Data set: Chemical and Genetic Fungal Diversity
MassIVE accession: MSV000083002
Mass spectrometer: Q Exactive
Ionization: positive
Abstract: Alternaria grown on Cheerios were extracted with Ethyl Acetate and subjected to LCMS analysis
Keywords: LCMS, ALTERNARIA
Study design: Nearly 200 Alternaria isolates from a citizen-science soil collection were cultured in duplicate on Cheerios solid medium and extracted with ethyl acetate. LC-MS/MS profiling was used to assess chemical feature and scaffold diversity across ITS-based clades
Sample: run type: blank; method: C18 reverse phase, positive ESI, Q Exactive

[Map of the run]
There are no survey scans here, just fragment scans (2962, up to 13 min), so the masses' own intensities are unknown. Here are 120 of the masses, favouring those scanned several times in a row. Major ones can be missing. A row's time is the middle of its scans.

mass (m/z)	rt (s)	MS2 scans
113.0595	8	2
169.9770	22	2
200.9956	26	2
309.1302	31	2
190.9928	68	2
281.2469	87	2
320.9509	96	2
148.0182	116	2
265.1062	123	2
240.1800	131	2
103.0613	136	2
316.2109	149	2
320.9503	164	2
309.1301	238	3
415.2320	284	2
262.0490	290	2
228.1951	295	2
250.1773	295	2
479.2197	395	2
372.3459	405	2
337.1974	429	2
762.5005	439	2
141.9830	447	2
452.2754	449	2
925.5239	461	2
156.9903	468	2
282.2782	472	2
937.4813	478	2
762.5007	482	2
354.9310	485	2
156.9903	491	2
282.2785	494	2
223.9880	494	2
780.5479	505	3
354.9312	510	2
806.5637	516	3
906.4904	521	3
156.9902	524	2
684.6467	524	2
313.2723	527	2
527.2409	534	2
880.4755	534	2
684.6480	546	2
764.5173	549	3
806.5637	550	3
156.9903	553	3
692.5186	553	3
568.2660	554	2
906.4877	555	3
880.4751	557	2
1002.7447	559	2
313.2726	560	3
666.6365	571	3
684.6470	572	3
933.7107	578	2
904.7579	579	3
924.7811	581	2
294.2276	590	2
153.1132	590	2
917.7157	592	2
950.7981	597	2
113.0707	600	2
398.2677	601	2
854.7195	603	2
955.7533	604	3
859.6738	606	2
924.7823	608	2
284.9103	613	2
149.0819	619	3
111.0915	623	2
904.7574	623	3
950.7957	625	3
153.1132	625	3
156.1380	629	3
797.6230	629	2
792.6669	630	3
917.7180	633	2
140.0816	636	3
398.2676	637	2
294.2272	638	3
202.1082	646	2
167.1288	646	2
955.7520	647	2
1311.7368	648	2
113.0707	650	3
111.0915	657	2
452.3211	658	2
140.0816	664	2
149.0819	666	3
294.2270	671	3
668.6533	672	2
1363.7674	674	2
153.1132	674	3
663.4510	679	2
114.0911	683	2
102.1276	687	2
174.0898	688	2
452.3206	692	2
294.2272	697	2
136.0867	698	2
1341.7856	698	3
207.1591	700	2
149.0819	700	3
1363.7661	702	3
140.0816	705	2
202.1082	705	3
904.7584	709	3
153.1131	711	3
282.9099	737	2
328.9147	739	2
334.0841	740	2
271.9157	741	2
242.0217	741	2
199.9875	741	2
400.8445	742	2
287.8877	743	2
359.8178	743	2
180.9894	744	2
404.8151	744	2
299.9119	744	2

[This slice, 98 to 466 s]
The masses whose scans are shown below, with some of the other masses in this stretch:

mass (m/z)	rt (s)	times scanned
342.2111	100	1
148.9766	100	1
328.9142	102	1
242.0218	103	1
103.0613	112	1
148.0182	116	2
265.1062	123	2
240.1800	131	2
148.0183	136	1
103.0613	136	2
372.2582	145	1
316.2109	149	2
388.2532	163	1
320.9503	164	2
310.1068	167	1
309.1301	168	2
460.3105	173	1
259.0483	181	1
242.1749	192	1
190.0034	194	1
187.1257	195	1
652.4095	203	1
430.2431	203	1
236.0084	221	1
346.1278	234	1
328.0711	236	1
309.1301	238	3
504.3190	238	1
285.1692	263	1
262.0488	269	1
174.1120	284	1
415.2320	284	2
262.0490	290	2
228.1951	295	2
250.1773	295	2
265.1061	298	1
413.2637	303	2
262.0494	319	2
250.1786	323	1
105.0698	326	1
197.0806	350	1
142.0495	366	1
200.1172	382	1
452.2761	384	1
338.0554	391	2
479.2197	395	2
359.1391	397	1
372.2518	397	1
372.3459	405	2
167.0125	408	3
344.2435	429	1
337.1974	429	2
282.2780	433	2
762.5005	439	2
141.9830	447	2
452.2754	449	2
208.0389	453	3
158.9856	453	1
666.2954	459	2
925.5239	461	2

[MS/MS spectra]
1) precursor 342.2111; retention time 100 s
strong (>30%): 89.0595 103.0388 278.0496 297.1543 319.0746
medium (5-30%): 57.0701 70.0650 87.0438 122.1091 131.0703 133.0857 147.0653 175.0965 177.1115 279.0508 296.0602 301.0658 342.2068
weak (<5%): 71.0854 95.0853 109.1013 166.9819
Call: C14H32NO8+; most likely C14H28O8 as [M+NH4]+. No structure assigned. This scan alone may not settle the call.
Peak assignments:
297.1543: C12H25O8+
177.1115: C8H17O4+
175.0965: C8H15O4+
147.0653: C6H11O4+
133.0857: C6H13O3+
131.0703: C6H11O3+
109.1013: C8H13+
103.0388: C4H7O3+
95.0853: C7H11+
89.0595: C4H9O2+
87.0438: C4H7O2+
71.0854: C5H11+
57.0701: C4H9+
Chance of each structure for C14H28O8 [M+NH4]+:
CCOC(=O)COCCOCCOCCOCCOCCO: 0.10
other: 0.90

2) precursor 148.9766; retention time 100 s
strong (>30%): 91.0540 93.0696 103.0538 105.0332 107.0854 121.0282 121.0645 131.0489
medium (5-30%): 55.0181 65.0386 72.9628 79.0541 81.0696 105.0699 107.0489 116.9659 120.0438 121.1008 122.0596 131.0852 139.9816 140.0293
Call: No annotation.

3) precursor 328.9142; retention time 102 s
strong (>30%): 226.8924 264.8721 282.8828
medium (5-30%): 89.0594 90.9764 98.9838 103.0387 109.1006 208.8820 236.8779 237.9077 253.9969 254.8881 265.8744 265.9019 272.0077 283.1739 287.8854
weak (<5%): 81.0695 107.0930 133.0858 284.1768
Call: Reads as inorganic or metal-containing ion.

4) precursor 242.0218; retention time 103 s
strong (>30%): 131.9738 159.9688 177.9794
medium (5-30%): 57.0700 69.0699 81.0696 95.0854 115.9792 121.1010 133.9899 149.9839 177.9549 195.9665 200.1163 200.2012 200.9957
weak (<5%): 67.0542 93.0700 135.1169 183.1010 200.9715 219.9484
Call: Unknown.

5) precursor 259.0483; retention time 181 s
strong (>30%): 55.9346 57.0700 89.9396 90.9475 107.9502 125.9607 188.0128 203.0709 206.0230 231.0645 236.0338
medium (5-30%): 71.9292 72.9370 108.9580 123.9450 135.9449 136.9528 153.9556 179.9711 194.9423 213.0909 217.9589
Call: Probably not a sample metabolite as such: iron adduct ion, FeC7H15N4O3+.

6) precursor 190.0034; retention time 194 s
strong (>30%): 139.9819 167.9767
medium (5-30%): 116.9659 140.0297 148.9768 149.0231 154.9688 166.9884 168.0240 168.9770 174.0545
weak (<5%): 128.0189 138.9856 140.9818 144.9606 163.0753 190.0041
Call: Reads as inorganic or metal-containing ion.

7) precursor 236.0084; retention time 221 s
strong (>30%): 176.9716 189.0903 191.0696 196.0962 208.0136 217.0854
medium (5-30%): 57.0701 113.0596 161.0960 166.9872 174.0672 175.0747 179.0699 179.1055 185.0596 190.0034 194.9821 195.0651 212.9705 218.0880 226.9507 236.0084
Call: Reads as metal adduct ion.

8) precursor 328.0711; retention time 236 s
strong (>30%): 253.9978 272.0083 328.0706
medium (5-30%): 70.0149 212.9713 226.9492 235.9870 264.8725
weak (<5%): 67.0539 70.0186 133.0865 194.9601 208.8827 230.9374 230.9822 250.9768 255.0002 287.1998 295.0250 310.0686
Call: Probably not a sample metabolite as such: iron adduct ion, FeC12H20N2O5+.

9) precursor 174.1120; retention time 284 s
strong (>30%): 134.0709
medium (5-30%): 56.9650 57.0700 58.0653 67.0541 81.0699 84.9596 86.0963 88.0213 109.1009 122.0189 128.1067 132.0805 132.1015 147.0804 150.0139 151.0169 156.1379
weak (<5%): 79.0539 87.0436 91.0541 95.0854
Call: C8H16NO3+; most likely C8H15NO3 as [M+H]+. No structure assigned.

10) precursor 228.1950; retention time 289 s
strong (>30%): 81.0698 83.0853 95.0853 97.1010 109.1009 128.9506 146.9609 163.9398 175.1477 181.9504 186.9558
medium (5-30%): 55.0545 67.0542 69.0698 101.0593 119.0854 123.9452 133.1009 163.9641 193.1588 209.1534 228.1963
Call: C13H26NO2+; most likely C13H25NO2 as [M+H]+. No structure assigned.
Peak assignments:
228.1963: C13H26NO2+ precursor
193.1588: C13H21O+
175.1477: C13H19+
133.1009: C10H13+
119.0854: C9H11+
109.1009: C8H13+
101.0593: C5H9O2+
97.1010: C7H13+
95.0853: C7H11+
83.0853: C6H11+
81.0698: C6H9+
69.0698: C5H9+
67.0542: C5H7+
55.0545: C4H7+

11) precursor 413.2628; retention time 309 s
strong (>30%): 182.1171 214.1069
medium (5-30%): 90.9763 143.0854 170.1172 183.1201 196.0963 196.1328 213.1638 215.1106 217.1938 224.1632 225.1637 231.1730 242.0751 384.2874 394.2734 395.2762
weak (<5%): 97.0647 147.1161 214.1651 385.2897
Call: Low-mass fragments fit 170.1172 C9H16NO2+, 143.0854 C11H11+. Tentative formulas, best first: C21H37N2O6+ 0.11.

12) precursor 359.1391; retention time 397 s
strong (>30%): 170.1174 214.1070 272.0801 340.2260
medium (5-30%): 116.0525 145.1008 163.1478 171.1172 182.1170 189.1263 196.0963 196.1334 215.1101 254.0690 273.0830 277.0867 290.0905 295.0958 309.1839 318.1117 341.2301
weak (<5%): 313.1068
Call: Low-mass fragments fit 170.1174 C9H16NO2+, 163.1478 C12H19+, 145.1008 C11H13+.

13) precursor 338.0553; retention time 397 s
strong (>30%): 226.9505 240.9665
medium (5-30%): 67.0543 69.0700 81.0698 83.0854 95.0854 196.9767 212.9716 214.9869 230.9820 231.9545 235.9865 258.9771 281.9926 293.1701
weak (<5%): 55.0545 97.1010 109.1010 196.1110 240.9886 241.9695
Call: Reads as inorganic or metal-containing ion. This scan alone may not settle the call.

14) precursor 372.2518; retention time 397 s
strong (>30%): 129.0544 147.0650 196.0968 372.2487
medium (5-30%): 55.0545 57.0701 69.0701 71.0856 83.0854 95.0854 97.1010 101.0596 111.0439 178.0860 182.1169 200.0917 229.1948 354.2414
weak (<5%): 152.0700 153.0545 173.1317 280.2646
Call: Precursor loses H2O to 354.2414. Low-mass fragments fit 173.1317 C13H17+, 153.0545 C8H9O3+, 152.0700 C8H10NO2+, 147.0650 C6H11O4+, 129.0544 C6H9O3+, 111.0439 C6H7O2+, 101.0596 C5H9O2+, 97.1010 C7H13+, 95.0854 C7H11+, 83.0854 C6H11+, 71.0856 C5H11+, 69.0701 C5H9+, 57.0701 C4H9+, 55.0545 C4H7+.

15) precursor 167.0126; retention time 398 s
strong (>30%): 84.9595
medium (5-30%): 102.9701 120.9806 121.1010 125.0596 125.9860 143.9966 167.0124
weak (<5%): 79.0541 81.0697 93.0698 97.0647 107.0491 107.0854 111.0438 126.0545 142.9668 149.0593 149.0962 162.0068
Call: Reads as inorganic or metal-containing ion.

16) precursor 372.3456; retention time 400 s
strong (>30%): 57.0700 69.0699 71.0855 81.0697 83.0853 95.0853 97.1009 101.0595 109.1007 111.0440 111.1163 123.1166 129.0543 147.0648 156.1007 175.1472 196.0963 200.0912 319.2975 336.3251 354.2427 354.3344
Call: The ion is C22H46NO3+.
Peak assignments:
336.3251: C22H42NO+
175.1472: C13H19+
156.1007: C8H14NO2+
129.0543: C6H9O3+
123.1166: C9H15+
111.1163: C8H15+
111.0440: C6H7O2+
109.1007: C8H13+
101.0595: C5H9O2+
97.1009: C7H13+
95.0853: C7H11+
83.0853: C6H11+
81.0697: C6H9+
71.0855: C5H11+
69.0699: C5H9+
57.0700: C4H9+

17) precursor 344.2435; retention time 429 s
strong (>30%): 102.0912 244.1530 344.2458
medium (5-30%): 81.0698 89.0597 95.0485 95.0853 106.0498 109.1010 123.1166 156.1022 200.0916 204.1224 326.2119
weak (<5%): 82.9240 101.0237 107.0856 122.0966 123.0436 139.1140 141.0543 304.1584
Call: Low-mass fragments fit 123.1166 C9H15+, 109.1010 C8H13+, 106.0498 C3H8NO3+, 102.0912 C5H12NO+, 95.0853 C7H11+, 95.0485 C6H7O+, 89.0597 C4H9O2+, 81.0698 C6H9+. Tentative formulas, best first: C18H34NO5+ 0.33.

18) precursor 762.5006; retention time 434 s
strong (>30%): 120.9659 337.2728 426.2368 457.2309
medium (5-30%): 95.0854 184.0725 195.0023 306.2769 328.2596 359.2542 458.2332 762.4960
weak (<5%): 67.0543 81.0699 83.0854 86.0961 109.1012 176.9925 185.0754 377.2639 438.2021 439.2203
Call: Likely LNAPE 18:2/N-18:2, CCCCCC=CCC=CCCCCCCCC(=O)NCCOP(=O)(O)OCC(O)COC(=O)CCCCCCCC=CCC=CCCCCC or a close isomer (C41H74NO8P, [M+Na]+).
Peak assignments:
762.4960: C41H74NNaO8P+ precursor
457.2309: C21H39NaO7P+
439.2203: C21H37NaO6P+
426.2368: C20H38NNaO5P+
359.2542: C21H36NaO3+
337.2728: C21H37O3+
328.2596: C20H35NNaO+
306.2769: C18H37NNaO+
195.0023: C3H9NaO6P+
95.0854: C7H11+
86.0961: C5H12N+
83.0854: C6H11+
Chance of each structure for C41H74NO8P [M+Na]+:
LNAPE 18:2/N-18:2, CCCCCC=CCC=CCCCCCCCC(=O)NCCOP(=O)(O)OCC(O)COC(=O)CCCCCCCC=CCC=CCCCCC: 0.44
other: 0.56

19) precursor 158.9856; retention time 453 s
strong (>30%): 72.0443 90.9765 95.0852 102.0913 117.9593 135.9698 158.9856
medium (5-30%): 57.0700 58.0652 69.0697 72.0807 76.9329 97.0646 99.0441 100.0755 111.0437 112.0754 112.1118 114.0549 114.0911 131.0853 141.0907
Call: Unknown.

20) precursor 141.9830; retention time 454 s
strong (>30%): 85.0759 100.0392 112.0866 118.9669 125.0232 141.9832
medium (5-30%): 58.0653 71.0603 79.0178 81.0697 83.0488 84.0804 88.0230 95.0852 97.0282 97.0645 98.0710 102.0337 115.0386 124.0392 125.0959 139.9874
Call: Low-mass fragments fit 79.0178 C5H3O+.

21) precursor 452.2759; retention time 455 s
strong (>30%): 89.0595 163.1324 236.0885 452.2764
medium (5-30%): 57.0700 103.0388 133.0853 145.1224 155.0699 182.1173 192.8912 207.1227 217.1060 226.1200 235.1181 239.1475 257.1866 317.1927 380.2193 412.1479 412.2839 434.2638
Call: [M+Na]+ of C26H39NO4; a weak lead is Antibiotic PF 1052, CCC(C)C1C(=O)C(=C(O)C2C3C(C)CC(C)CC3C=CC2C2(C)OC2C)C(=O)N1C or something close to it.
Peak assignments:
452.2764: C26H39NNaO4+ precursor
412.2839: C26H38NO3+
380.2193: C22H31NNaO3+
257.1866: C16H26NaO+
236.0885: C10H15NNaO4+
226.1200: C13H17NNaO+
217.1060: C11H16NNaO2+•
182.1173: C10H16NO2+
163.1324: C8H19O3+
155.0699: C8H11O3+
145.1224: C8H17O2+
103.0388: C4H7O3+
57.0700: C4H9+

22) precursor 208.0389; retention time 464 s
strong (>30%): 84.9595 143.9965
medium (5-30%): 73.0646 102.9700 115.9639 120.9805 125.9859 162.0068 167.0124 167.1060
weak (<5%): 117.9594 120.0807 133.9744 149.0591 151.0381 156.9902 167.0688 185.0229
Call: Probably not a sample metabolite as such: calcium adduct ion, CaC7H10N3O2+. This scan alone may not settle the call.

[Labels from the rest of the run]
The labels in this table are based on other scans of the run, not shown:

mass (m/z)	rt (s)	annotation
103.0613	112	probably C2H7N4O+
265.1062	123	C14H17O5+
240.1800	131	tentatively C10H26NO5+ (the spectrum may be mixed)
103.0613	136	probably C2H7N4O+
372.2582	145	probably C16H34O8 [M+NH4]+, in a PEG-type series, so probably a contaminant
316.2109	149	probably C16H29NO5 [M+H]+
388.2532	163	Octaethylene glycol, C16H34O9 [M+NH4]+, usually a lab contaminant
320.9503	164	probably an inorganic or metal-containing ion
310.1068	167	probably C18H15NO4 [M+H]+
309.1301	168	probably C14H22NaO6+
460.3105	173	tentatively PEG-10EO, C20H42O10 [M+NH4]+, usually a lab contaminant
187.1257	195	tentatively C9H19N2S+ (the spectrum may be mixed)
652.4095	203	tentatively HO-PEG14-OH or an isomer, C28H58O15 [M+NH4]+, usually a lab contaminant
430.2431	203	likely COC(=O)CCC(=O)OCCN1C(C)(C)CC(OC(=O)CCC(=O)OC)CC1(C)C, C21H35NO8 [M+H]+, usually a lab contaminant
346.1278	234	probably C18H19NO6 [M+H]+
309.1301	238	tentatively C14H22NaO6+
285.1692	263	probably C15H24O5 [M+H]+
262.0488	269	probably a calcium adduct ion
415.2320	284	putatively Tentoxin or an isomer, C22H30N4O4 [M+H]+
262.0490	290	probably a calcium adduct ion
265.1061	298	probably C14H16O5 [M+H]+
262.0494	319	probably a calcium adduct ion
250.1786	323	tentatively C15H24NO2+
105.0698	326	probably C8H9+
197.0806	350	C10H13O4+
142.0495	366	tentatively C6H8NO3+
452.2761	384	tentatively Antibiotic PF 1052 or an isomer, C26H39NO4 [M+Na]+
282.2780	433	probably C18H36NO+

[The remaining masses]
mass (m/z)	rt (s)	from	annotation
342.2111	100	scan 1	probably C14H28O8 [M+NH4]+
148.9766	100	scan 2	unknown
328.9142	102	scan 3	probably an inorganic or metal-containing ion
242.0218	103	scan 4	unknown
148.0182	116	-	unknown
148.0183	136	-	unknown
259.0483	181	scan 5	probably an iron adduct ion
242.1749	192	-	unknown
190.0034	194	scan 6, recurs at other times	probably an inorganic or metal-containing ion (perhaps background, or a peak's tail)
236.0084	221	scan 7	probably a metal adduct ion
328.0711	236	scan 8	probably an iron adduct ion
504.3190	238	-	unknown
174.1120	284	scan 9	probably C8H15NO3 [M+H]+
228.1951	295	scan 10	probably C13H25NO2 [M+H]+
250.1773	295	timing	probably [M+Na]+ of the molecule that gives 228.1951 (C13H25NO2)
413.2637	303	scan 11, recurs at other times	unknown (perhaps background, or a peak's tail)
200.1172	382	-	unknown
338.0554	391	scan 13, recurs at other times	probably an inorganic or metal-containing ion (perhaps background, or a peak's tail)
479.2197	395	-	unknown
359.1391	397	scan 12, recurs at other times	unknown (perhaps background, or a peak's tail)
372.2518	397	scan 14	unknown
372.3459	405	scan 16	C22H46NO3+
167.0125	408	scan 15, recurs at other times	probably an inorganic or metal-containing ion (perhaps background, or a peak's tail)
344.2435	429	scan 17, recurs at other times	unknown (perhaps background, or a peak's tail)
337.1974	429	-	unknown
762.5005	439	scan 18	likely LNAPE 18:2/N-18:2 or an isomer, C41H74NO8P [M+Na]+
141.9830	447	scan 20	unknown
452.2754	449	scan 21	tentatively Antibiotic PF 1052 or an isomer, C26H39NO4 [M+Na]+
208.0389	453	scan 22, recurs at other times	probably a calcium adduct ion (perhaps background, or a peak's tail)
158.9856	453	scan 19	unknown
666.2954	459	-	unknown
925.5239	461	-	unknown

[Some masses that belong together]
- At 295 s, 2 masses probably come from one molecule, C13H25NO2: 228.1951 [M+H]+ and 250.1773 [M+Na]+.